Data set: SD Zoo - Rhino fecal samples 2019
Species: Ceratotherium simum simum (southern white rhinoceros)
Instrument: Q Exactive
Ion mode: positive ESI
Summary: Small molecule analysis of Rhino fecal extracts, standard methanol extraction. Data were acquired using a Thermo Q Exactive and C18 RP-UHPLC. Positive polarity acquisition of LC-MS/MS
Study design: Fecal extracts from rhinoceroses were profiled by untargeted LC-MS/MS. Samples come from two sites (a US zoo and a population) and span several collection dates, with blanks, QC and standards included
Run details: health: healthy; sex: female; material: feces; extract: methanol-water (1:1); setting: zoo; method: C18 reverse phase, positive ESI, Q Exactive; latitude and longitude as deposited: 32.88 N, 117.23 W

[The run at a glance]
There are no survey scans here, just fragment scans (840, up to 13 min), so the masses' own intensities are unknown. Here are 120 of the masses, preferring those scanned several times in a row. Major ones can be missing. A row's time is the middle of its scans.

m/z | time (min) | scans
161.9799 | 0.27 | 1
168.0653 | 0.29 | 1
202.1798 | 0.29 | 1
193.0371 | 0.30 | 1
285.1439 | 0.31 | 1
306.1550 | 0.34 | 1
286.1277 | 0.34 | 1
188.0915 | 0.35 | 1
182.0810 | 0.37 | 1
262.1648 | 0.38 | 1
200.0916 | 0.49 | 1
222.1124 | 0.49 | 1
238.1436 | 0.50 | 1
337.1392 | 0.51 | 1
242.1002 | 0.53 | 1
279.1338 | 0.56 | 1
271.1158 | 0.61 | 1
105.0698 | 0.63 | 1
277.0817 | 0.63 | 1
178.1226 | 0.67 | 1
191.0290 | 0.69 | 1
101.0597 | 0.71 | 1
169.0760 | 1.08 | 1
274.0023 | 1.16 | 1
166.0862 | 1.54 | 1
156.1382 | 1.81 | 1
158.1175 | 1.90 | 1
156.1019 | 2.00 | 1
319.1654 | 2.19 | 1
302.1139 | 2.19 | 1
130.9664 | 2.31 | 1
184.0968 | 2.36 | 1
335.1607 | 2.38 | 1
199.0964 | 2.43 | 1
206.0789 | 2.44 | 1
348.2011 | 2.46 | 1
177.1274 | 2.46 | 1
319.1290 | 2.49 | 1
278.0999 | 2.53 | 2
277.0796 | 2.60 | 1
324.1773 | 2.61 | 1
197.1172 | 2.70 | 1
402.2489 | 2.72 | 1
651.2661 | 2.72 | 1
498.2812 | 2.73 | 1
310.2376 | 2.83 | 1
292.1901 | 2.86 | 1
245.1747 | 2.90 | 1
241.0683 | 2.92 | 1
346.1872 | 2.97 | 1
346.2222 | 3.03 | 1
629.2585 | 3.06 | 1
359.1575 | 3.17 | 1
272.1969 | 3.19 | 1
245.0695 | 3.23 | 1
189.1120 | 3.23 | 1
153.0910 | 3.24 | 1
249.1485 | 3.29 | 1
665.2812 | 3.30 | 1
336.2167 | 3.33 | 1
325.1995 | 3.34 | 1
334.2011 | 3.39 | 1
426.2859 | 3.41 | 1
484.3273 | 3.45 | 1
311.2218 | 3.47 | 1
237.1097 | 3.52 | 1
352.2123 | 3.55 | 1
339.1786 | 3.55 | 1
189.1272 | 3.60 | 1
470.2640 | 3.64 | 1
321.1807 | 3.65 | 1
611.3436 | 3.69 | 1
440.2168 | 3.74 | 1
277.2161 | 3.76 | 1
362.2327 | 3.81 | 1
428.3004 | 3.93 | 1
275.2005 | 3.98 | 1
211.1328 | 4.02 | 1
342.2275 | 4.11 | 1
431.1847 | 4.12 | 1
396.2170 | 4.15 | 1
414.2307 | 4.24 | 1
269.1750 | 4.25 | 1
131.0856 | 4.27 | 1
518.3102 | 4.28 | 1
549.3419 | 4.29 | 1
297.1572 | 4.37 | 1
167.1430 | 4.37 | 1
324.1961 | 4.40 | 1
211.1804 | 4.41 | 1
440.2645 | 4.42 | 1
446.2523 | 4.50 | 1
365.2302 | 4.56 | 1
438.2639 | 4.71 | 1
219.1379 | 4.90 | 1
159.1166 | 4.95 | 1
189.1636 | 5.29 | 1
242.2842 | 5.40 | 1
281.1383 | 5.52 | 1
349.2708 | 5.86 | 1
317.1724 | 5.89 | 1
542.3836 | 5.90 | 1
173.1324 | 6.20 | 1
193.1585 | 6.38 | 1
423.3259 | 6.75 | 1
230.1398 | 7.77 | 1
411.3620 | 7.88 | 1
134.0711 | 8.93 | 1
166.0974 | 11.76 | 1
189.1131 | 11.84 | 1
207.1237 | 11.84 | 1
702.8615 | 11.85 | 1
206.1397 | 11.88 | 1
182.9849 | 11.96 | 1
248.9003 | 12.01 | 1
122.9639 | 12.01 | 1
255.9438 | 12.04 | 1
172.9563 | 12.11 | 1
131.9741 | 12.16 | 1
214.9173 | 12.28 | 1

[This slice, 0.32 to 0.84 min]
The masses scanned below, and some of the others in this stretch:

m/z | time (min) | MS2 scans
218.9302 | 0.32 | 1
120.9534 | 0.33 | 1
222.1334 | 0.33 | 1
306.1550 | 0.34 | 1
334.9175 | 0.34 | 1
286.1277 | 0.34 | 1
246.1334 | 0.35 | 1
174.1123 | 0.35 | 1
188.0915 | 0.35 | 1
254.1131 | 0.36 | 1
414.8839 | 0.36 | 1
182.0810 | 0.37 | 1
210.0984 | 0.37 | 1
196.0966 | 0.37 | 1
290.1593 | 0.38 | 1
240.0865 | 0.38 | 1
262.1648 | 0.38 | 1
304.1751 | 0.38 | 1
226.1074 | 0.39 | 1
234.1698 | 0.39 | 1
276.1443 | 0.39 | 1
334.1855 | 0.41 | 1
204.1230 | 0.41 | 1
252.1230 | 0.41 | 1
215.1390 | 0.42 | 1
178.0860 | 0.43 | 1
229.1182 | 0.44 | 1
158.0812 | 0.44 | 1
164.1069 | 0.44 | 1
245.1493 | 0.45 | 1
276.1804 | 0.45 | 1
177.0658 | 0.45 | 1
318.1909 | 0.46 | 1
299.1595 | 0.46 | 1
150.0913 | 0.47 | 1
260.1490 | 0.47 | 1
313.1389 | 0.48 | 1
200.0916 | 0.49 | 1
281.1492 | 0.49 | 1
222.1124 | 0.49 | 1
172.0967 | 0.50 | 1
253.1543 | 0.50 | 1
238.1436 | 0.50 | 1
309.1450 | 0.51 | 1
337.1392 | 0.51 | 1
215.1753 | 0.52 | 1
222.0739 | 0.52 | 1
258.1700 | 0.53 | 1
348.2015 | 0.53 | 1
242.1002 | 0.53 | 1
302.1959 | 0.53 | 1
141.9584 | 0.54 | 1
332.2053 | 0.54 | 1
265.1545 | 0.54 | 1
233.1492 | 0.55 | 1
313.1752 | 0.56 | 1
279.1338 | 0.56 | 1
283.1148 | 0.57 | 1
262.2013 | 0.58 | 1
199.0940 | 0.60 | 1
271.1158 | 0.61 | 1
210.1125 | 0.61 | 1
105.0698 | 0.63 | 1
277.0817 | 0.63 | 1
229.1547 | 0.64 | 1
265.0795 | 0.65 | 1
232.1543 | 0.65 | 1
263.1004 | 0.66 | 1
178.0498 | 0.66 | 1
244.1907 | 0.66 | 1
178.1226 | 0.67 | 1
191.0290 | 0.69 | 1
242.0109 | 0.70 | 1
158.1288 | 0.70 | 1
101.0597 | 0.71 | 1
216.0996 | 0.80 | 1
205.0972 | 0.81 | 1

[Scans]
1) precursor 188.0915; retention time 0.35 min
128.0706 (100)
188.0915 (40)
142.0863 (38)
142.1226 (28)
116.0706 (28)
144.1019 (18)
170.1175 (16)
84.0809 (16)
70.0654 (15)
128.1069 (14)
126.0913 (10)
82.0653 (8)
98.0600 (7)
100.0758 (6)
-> C8H14NO4+; most likely C8H13NO4 as [M+H]+. No structure assigned. (p = 0.93). Likely class: Carboxylic acids and derivatives.
Fragment ions: 188.0915: C8H14NO4+ (precursor); 144.1019: C7H14NO2+ (loss of CO2); 142.0863: C7H12NO2+ (loss of CH2O2); 128.0706: C6H10NO2+ (loss of C2H4O2); 126.0913: C7H12NO+ (loss of CH2O3); 116.0706: C5H10NO2+ (loss of C3H4O2); 100.0758: C5H10NO+ (loss of C3H4O3); 98.0600: C5H8NO+ (loss of C3H6O3); 84.0809: C5H10N+; 82.0653: C5H8N+; 70.0654: C4H8N+

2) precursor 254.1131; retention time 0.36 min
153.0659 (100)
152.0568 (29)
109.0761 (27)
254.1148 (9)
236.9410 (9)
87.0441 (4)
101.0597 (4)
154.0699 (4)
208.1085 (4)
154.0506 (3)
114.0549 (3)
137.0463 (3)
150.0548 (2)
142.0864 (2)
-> C11H16N3O4+; most likely C11H15N3O4 as [M+H]+. No structure assigned. (p = 0.77). Likely class: Carboxylic acids and derivatives.
Fragment ions: 254.1148: C11H16N3O4+ (precursor); 153.0659: C7H9N2O2+; 109.0761: C6H9N2+; 101.0597: C5H9O2+; 87.0441: C4H7O2+

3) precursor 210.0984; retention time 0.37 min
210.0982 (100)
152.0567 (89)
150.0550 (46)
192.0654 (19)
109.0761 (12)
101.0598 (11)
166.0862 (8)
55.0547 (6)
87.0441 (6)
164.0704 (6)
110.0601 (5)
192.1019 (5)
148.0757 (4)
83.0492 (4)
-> Tentative composition C8H12N5O2+. (p = 0.59).
Fragment ions: 210.0982: C8H12N5O2+ (precursor); 152.0567: C5H6N5O+ (loss of C3H6O); 110.0601: C6H8NO+; 109.0761: C6H9N2+; 101.0598: C5H9O2+; 87.0441: C4H7O2+; 55.0547: C4H7+

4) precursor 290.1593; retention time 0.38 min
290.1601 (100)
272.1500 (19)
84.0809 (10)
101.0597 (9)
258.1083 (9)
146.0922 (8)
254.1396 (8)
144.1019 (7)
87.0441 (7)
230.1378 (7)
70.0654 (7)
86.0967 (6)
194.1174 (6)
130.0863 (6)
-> Precursor loses H2O to 272.1500, C2H4O2 to 230.1378, C6H10O4 to 144.1019. Candidate ion formulas, none certain: C13H24NO6+ 0.90. The first would be C13H23NO6 as [M+H]+. Under C13H24NO6+: fragment formulas: 272.1500 C13H22NO5+, 254.1396 C13H20NO4+, 230.1378 C11H20NO4+, 194.1174 C11H16NO2+, 144.1019 C7H14NO2+, 130.0863 C6H12NO2+, 101.0597 C5H9O2+, 87.0441 C4H7O2+, 86.0967 C5H12N+, 84.0809 C5H10N+, 70.0654 C4H8N+. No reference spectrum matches.

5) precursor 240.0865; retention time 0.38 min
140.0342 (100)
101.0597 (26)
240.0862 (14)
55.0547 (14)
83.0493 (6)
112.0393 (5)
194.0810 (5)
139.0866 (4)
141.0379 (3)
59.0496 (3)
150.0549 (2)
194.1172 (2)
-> C11H14NO5+; most likely C11H13NO5 as [M+H]+. No structure assigned. (p = 0.95). Likely class: Pyridines and derivatives.
Fragment ions: 240.0862: C11H14NO5+ (precursor); 194.0810: C10H12NO3+ (loss of CH2O2); 140.0342: C6H6NO3+; 112.0393: C5H6NO2+; 101.0597: C5H9O2+; 83.0493: C5H7O+; 55.0547: C4H7+

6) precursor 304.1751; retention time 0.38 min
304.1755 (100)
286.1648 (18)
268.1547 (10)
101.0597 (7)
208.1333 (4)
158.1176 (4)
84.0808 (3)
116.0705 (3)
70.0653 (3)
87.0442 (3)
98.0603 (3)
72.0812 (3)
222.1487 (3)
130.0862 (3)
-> Ion formula C14H26NO6+; adduct and structure open. (p = 0.99).
Fragment ions: 304.1755: C14H26NO6+ (precursor); 286.1648: C14H24NO5+ (loss of H2O); 268.1547: C14H22NO4+ (loss of 2 H2O); 222.1487: C13H20NO2+; 208.1333: C12H18NO2+; 158.1176: C8H16NO2+; 130.0862: C6H12NO2+; 116.0705: C5H10NO2+; 101.0597: C5H9O2+; 98.0603: C5H8NO+; 87.0442: C4H7O2+; 84.0808: C5H10N+; 72.0812: C4H10N+; 70.0653: C4H8N+

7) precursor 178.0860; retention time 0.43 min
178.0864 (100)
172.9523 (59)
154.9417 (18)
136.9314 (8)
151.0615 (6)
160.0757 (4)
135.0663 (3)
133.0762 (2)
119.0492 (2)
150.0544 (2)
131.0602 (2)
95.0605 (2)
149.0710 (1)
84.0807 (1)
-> Ion formula C10H12NO2+; adduct and structure open. This ion alone may not settle the call.

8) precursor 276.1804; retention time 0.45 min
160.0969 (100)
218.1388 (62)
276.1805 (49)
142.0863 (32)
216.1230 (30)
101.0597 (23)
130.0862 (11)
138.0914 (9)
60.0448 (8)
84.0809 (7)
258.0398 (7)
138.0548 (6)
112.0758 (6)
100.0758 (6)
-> C13H26NO5+; most likely C13H25NO5 as [M+H]+. No structure assigned. (p = 0.78).
Fragment ions: 276.1805: C13H26NO5+ (precursor); 218.1388: C10H20NO4+ (loss of C3H6O); 216.1230: C10H18NO4+ (loss of C3H8O); 160.0969: C7H14NO3+; 142.0863: C7H12NO2+; 138.0914: C8H12NO+; 138.0548: C7H8NO2+; 130.0862: C6H12NO2+; 112.0758: C6H10NO+; 101.0597: C5H9O2+; 100.0758: C5H10NO+; 84.0809: C5H10N+; 60.0448: C2H6NO+

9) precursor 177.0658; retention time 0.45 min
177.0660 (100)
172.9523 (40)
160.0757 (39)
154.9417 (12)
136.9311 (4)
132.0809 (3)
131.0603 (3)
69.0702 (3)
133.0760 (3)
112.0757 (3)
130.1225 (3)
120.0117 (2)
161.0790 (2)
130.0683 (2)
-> Tentative composition C9H9N2O2+. This spectrum alone may not be enough to confirm it.

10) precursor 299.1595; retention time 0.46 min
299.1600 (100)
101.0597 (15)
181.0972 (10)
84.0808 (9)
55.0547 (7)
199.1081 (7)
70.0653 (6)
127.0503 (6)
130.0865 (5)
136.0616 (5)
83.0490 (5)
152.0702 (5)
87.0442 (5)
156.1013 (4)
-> Tentative composition C14H23N2O5+. This scan alone may not settle the call. (p = 0.85).
Fragment ions: 299.1600: C14H23N2O5+ (precursor); 199.1081: C9H15N2O3+; 181.0972: C9H13N2O2+; 156.1013: C8H14NO2+; 152.0702: C8H10NO2+; 130.0865: C6H12NO2+; 127.0503: C5H7N2O2+; 101.0597: C5H9O2+; 87.0442: C4H7O2+; 84.0808: C5H10N+; 83.0490: C5H7O+; 70.0653: C4H8N+; 55.0547: C4H7+

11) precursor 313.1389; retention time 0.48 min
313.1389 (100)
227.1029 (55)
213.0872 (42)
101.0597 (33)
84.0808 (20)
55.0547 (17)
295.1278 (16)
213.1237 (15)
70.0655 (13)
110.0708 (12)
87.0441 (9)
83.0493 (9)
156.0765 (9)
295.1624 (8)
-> Tentative composition C14H21N2O6+. This scan alone may not settle the call. (p = 0.74).
Ranked candidates for C14H20N2O6 [M+H]+: CC(C)(C)OC(=O)N1CCCC1C(=O)ON1C(=O)CCC1=O: 0.10; something else: 0.90
Fragment ions: 313.1389: C14H21N2O6+ (precursor); 227.1029: C10H15N2O4+ (loss of C4H6O2); 213.1237: C10H17N2O3+; 213.0872: C9H13N2O4+; 101.0597: C5H9O2+; 87.0441: C4H7O2+; 84.0808: C5H10N+; 83.0493: C5H7O+; 70.0655: C4H8N+; 55.0547: C4H7+

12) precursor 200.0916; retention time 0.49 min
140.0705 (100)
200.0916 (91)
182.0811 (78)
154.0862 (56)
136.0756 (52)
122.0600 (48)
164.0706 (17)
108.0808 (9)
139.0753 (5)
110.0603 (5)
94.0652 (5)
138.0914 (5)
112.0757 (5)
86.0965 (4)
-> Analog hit: Hydroxyphenyllactic acid | O=C(O)C(O)Cc1ccc(O)cc1 | [M+H]+ | delta +17.0265 | +H3N. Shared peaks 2, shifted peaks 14. That gives C9H14NO4+. The scaffold is a hypothesis.
Fragment ions: 200.0916: C9H14NO4+ (precursor); 182.0811: C9H12NO3+ (loss of H2O); 164.0706: C9H10NO2+ (loss of 2 H2O); 154.0862: C8H12NO2+ (loss of CH2O2); 140.0705: C7H10NO2+ (loss of C2H4O2); 136.0756: C8H10NO+ (loss of CH2O2 + H2O); 122.0600: C7H8NO+ (loss of C2H6O3); 112.0757: C6H10NO+ (loss of C3H4O3); 108.0808: C7H10N+ (loss of C2H4O4)

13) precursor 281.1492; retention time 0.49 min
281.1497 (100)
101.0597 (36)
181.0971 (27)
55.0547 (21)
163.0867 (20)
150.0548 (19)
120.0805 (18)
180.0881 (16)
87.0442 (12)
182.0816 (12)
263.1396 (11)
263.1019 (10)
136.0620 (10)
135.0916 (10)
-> Tentative composition C14H21N2O4+. This ion alone may not settle the call. (p = 0.79).
Fragment ions: 281.1497: C14H21N2O4+ (precursor); 263.1396: C14H19N2O3+ (loss of H2O); 182.0816: C9H12NO3+ (loss of C5H9NO); 181.0971: C9H13N2O2+; 163.0867: C9H11N2O+; 150.0548: C8H8NO2+; 135.0916: C8H11N2+; 120.0805: C8H10N+; 101.0597: C5H9O2+; 87.0442: C4H7O2+; 55.0547: C4H7+

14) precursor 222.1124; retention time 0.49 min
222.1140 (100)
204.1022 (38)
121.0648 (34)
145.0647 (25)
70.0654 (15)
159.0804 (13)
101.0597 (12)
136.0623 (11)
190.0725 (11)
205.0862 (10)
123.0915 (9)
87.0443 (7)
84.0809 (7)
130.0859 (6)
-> Ion formula C12H16NO3+; adduct and structure open. (p = 0.95).
Fragment ions: 222.1140: C12H16NO3+ (precursor); 205.0862: C12H13O3+ (loss of NH3); 204.1022: C12H14NO2+ (loss of H2O); 159.0804: C11H11O+ (loss of CH5NO2); 145.0647: C10H9O+ (loss of C2H7NO2); 130.0859: C6H12NO2+ (loss of C6H4O); 121.0648: C8H9O+; 101.0597: C5H9O2+; 87.0443: C4H7O2+; 84.0809: C5H10N+; 70.0654: C4H8N+

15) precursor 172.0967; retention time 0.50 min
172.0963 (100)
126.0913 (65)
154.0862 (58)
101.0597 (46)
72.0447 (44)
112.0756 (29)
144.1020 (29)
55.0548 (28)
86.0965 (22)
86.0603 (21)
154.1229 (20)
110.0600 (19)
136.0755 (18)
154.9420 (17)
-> C8H14NO3+; most likely C8H13NO3 as [M+H]+. No structure assigned. (p = 0.82).
Fragment ions: 172.0963: C8H14NO3+ (precursor); 154.0862: C8H12NO2+ (loss of H2O); 144.1020: C7H14NO2+ (loss of CO); 136.0755: C8H10NO+ (loss of 2 H2O); 126.0913: C7H12NO+ (loss of CH2O2); 112.0756: C6H10NO+ (loss of C2H4O2); 110.0600: C6H8NO+ (loss of C2H6O2); 101.0597: C5H9O2+ (loss of C3H5NO); 86.0965: C5H12N+ (loss of C3H2O3); 86.0603: C4H8NO+ (loss of C4H6O2); 72.0447: C3H6NO+; 55.0548: C4H7+

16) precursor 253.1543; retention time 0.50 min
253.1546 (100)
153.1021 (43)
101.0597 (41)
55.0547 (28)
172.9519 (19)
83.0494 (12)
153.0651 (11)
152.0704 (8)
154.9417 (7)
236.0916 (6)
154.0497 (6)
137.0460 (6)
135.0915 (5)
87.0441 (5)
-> Tentative composition C13H21N2O3+. (p = 0.76).
Fragment ions: 253.1546: C13H21N2O3+ (precursor); 154.0497: C7H8NO3+ (loss of C6H13N); 153.1021: C8H13N2O+; 153.0651: C7H9N2O2+; 152.0704: C8H10NO2+; 135.0915: C8H11N2+; 101.0597: C5H9O2+; 87.0441: C4H7O2+; 83.0494: C5H7O+; 55.0547: C4H7+

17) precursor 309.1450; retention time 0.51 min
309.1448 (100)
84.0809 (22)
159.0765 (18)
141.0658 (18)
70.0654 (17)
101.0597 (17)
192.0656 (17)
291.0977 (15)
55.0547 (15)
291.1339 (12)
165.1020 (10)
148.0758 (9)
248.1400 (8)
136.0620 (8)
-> Tentative composition C15H21N2O5+. This scan alone may not settle the call. (p = 0.83).
Fragment ions: 309.1448: C15H21N2O5+ (precursor); 291.1339: C15H19N2O4+ (loss of H2O); 192.0656: C10H10NO3+; 165.1020: C9H13N2O+; 159.0765: C6H11N2O3+; 148.0758: C9H10NO+; 141.0658: C6H9N2O2+; 101.0597: C5H9O2+; 84.0809: C5H10N+; 70.0654: C4H8N+; 55.0547: C4H7+

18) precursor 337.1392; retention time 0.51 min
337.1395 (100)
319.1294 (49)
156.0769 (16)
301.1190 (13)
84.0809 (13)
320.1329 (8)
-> Tentative composition C16H21N2O6+. (p = 0.62).
Fragment ions: 337.1395: C16H21N2O6+ (precursor); 319.1294: C16H19N2O5+ (loss of H2O); 301.1190: C16H17N2O4+ (loss of 2 H2O); 84.0809: C5H10N+

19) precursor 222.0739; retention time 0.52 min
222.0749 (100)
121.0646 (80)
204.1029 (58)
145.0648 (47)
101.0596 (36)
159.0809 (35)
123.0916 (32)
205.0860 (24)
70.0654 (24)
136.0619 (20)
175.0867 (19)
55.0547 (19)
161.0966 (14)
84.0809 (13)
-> Tentative composition C9H13NNaO4+. This scan alone may not settle the call.

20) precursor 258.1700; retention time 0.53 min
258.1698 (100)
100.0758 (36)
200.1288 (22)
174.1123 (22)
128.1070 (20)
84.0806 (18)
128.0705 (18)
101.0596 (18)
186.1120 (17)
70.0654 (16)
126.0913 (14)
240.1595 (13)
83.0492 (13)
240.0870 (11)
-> Elutes with scan 8, and together they fit one molecule, C13H25NO5, as [M+H]+ there and [M+H-H2O]+ here. The ion is then C13H24NO4+.
Fragment ions: 258.1698: C13H24NO4+ (precursor); 240.1595: C13H22NO3+ (loss of H2O); 200.1288: C10H18NO3+ (loss of C3H6O); 186.1120: C9H16NO3+ (loss of C4H8O); 174.1123: C8H16NO3+ (loss of C5H8O); 128.1070: C7H14NO+; 128.0705: C6H10NO2+; 126.0913: C7H12NO+; 101.0596: C5H9O2+; 100.0758: C5H10NO+; 84.0806: C5H10N+; 83.0492: C5H7O+; 70.0654: C4H8N+

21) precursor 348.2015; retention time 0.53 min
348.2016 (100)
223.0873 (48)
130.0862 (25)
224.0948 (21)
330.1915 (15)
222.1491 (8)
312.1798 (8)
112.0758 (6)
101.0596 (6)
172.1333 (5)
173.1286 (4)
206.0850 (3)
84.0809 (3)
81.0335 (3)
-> Tentative composition C16H30NO7+. This spectrum alone may not be enough to confirm it.

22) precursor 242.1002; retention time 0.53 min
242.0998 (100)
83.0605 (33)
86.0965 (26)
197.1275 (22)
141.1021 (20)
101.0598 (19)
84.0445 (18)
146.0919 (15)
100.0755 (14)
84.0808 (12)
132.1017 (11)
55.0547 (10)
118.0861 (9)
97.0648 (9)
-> Ion formula C9H17NNaO5+; adduct and structure open. (p = 0.94).
Fragment ions: 242.0998: C9H17NNaO5+ (precursor); 132.1017: C6H14NO2+; 118.0861: C5H12NO2+; 101.0598: C5H9O2+; 100.0755: C5H10NO+; 97.0648: C6H9O+; 86.0965: C5H12N+; 84.0808: C5H10N+; 84.0445: C4H6NO+; 55.0547: C4H7+

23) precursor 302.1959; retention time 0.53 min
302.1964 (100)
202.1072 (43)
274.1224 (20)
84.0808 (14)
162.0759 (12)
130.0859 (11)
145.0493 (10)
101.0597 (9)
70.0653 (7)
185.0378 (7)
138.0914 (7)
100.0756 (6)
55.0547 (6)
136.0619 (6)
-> C15H28NO5+; most likely C15H27NO5 as [M+H]+. No structure assigned. (p = 0.71).
Fragment ions: 302.1964: C15H28NO5+ (precursor); 202.1072: C9H16NO4+; 162.0759: C6H12NO4+; 145.0493: C6H9O4+; 138.0914: C8H12NO+; 130.0859: C6H12NO2+; 101.0597: C5H9O2+; 100.0756: C5H10NO+; 84.0808: C5H10N+; 70.0653: C4H8N+; 55.0547: C4H7+

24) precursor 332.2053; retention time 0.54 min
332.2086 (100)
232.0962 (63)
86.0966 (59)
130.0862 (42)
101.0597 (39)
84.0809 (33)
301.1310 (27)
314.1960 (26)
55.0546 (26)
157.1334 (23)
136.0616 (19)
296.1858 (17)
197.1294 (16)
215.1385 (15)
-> Precursor loses H2O to 314.1960. By mass alone: 157.1334 C8H17N2O+, 136.0616 C5H6N5+, 130.0862 C6H12NO2+, 101.0597 C5H9O2+, 86.0966 C5H12N+, 84.0809 C5H10N+, 55.0546 C4H7+. No confident formula. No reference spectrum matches.

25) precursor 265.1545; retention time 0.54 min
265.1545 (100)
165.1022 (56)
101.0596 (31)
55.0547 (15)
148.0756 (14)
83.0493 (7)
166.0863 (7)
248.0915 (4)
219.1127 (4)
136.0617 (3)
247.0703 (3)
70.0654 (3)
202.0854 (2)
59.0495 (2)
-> Ion formula C14H21N2O3+; adduct and structure open. (p = 0.96).
Fragment ions: 265.1545: C14H21N2O3+ (precursor); 219.1127: C12H15N2O2+ (loss of C2H6O); 202.0854: C12H12NO2+; 166.0863: C9H12NO2+ (loss of C5H9NO); 165.1022: C9H13N2O+; 148.0756: C9H10NO+; 101.0596: C5H9O2+; 83.0493: C5H7O+; 70.0654: C4H8N+; 59.0495: C3H7O+; 55.0547: C4H7+

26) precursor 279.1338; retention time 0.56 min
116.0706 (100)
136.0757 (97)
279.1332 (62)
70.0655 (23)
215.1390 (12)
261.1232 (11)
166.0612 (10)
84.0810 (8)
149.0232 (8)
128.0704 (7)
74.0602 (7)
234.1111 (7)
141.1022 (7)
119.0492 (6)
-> Formula C14H18N2O4, ion [M+H]+. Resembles tyrosyl-proline (NC(Cc1ccc(O)cc1)C(=O)N1CCCC1C(=O)O) but not peak for peak; possibly an isomer. (Organic acids and derivatives > Carboxylic acids and derivatives).
Fragment ions: 279.1332: C14H19N2O4+ (precursor); 149.0232: C8H5O3+; 136.0757: C8H10NO+; 119.0492: C8H7O+; 116.0706: C5H10NO2+; 84.0810: C5H10N+; 70.0655: C4H8N+

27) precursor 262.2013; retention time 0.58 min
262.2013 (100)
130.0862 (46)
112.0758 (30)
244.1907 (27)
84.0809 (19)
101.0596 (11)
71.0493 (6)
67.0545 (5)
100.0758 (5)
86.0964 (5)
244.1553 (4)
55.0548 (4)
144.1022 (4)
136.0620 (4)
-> Ion formula C13H28NO4+; adduct and structure open. (p = 1.00).
Fragment ions: 262.2013: C13H28NO4+ (precursor); 244.1907: C13H26NO3+ (loss of H2O); 144.1022: C7H14NO2+; 130.0862: C6H12NO2+; 112.0758: C6H10NO+; 101.0596: C5H9O2+; 100.0758: C5H10NO+; 86.0964: C5H12N+; 84.0809: C5H10N+; 71.0493: C4H7O+; 67.0545: C5H7+; 55.0548: C4H7+

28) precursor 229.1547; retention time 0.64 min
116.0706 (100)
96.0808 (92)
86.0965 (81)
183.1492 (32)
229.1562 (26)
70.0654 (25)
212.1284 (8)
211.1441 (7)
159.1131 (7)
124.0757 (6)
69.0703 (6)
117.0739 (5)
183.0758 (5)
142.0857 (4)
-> C11H21N2O3+; most likely C11H20N2O3 as [M+H]+. No structure assigned. (p = 0.96). Likely class: Carboxylic acids and derivatives.
Fragment ions: 229.1562: C11H21N2O3+ (precursor); 212.1284: C11H18NO3+ (loss of NH3); 211.1441: C11H19N2O2+ (loss of H2O); 183.1492: C10H19N2O+ (loss of CH2O2); 159.1131: C7H15N2O2+ (loss of C4H6O); 142.0857: C7H12NO2+ (loss of C4H9NO); 124.0757: C7H10NO+; 116.0706: C5H10NO2+; 96.0808: C6H10N+; 86.0965: C5H12N+; 70.0654: C4H8N+; 69.0703: C5H9+

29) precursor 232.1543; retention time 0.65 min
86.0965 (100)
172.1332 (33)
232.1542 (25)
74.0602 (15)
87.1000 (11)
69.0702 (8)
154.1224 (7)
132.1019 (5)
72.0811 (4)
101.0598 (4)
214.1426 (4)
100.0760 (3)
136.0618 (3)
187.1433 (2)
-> Ion formula C11H22NO4+; adduct and structure open. (p = 1.00). Likely class: Carboxylic acids and derivatives.
Fragment ions: 232.1542: C11H22NO4+ (precursor); 172.1332: C9H18NO2+ (loss of C2H4O2); 154.1224: C9H16NO+ (loss of C2H6O3); 132.1019: C6H14NO2+; 86.0965: C5H12N+; 74.0602: C3H8NO+; 72.0811: C4H10N+; 69.0702: C5H9+

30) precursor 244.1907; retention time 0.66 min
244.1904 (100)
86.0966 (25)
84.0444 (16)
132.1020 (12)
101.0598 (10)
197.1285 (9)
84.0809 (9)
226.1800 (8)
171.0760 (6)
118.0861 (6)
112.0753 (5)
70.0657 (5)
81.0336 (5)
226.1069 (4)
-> Ion formula C13H26NO3+; adduct and structure open. (p = 0.98). Likely class: Carboxylic acids and derivatives.
Fragment ions: 244.1904: C13H26NO3+ (precursor); 226.1800: C13H24NO2+ (loss of H2O); 132.1020: C6H14NO2+; 118.0861: C5H12NO2+; 112.0753: C6H10NO+; 101.0598: C5H9O2+; 86.0966: C5H12N+; 84.0809: C5H10N+; 84.0444: C4H6NO+; 81.0336: C5H5O+; 70.0657: C4H8N+

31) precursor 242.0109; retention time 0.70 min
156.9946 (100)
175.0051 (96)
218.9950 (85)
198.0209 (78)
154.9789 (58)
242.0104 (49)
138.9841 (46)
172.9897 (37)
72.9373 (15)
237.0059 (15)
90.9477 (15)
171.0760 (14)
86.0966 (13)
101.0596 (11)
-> Likely iron adduct ion: FeC8H12NO4+. (p = 0.91)

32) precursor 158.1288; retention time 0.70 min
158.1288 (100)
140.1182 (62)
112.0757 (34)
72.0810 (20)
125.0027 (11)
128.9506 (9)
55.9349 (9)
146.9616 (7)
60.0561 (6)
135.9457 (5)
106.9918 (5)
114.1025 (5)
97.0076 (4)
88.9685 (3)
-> Tentative composition C7H16N3O+. (p = 0.70).
Fragment ions: 158.1288: C7H16N3O+ (precursor); 140.1182: C7H14N3+ (loss of H2O); 114.1025: C5H12N3+ (loss of C2H4O); 112.0757: C6H10NO+ (loss of CH6N2); 72.0810: C4H10N+ (loss of C3H6N2O)

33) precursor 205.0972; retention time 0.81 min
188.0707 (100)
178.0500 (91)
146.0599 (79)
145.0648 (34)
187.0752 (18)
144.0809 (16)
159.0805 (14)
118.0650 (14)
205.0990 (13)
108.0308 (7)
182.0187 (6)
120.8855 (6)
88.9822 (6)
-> [M+H]+ of C11H12N2O2, probably Tryptophan, NC(Cc1c[nH]c2ccccc12)C(=O)O. (p = 0.83). Likely class: Indoles and derivatives.
Ranked candidates for C11H12N2O2 [M+H]+: Tryptophan, NC(Cc1c[nH]c2ccccc12)C(=O)O: 0.83; something else: 0.17
Fragment ions: 205.0990: C11H13N2O2+ (precursor); 188.0707: C11H10NO2+ (loss of NH3); 146.0599: C9H8NO+ (loss of C2H5NO); 145.0648: C10H9O+ (loss of CH4N2O); 144.0809: C10H10N+ (loss of CH3NO2); 118.0650: C8H8N+ (*c1c[nH]c2ccccc12)

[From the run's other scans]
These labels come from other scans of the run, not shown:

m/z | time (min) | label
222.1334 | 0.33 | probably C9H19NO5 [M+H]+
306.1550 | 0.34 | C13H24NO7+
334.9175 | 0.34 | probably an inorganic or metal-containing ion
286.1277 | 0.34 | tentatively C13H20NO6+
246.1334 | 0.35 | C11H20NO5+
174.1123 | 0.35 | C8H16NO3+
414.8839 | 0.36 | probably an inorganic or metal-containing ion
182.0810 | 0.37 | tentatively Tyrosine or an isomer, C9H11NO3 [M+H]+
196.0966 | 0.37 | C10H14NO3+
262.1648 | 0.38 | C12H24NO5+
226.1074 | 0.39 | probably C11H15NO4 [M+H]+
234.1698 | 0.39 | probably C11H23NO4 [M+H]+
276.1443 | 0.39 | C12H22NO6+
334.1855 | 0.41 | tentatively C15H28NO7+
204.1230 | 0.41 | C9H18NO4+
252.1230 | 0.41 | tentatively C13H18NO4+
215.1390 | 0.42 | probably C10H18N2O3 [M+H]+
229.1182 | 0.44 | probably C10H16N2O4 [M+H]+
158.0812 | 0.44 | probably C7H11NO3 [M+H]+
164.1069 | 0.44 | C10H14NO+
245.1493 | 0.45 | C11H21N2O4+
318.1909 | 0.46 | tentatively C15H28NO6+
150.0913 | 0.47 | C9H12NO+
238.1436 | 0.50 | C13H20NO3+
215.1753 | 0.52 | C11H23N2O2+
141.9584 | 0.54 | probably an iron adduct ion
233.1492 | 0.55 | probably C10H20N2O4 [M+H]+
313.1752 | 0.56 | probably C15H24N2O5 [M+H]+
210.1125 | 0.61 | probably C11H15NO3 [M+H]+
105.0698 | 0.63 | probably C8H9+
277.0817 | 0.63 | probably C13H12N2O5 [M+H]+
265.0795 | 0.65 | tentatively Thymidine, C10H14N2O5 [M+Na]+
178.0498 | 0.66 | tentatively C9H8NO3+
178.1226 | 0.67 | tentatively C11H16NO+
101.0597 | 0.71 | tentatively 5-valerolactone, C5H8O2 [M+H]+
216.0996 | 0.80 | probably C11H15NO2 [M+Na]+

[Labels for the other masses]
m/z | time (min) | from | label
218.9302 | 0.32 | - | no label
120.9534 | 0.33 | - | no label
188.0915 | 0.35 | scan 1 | probably C8H13NO4 [M+H]+
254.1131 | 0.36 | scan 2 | probably C11H15N3O4 [M+H]+
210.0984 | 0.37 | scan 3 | tentatively C8H12N5O2+
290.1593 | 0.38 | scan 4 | no label
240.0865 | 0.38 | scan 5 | probably C11H13NO5 [M+H]+
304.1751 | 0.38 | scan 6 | C14H26NO6+
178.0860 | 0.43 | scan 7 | probably C10H12NO2+
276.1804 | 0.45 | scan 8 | probably C13H25NO5 [M+H]+
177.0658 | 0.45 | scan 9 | tentatively C9H9N2O2+
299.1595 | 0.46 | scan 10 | tentatively C14H23N2O5+
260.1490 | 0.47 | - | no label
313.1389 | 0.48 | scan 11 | tentatively C14H21N2O6+
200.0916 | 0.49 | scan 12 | C9H14NO4+
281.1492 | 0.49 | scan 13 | tentatively C14H21N2O4+
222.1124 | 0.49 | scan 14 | C12H16NO3+
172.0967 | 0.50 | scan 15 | probably C8H13NO3 [M+H]+
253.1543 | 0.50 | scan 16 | tentatively C13H21N2O3+
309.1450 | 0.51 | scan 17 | tentatively C15H21N2O5+
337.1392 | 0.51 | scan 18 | tentatively C16H21N2O6+
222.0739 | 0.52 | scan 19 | tentatively C9H13NNaO4+
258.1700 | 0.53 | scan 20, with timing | probably [M+H-H2O]+ of the molecule that gives 276.1804 (C13H25NO5)
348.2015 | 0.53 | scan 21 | tentatively C16H30NO7+
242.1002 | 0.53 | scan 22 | C9H17NNaO5+
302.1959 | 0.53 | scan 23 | probably C15H27NO5 [M+H]+
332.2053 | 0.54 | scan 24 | no label
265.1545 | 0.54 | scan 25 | C14H21N2O3+
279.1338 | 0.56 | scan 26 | tentatively tyrosyl-proline or an isomer, C14H18N2O4 [M+H]+
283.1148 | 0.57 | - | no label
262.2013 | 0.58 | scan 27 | C13H28NO4+
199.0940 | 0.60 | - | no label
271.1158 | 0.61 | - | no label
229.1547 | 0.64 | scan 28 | probably C11H20N2O3 [M+H]+
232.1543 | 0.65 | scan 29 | C11H22NO4+
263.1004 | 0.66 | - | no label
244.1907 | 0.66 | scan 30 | C13H26NO3+
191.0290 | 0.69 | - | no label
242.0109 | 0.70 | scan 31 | probably an iron adduct ion
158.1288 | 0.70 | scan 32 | tentatively C7H16N3O+
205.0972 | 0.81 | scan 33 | likely Tryptophan, C11H12N2O2 [M+H]+

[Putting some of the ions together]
- At 0.45 min, 2 masses probably come from one molecule, C13H25NO5: 276.1804 [M+H]+ and 258.1700 [M+H-H2O]+.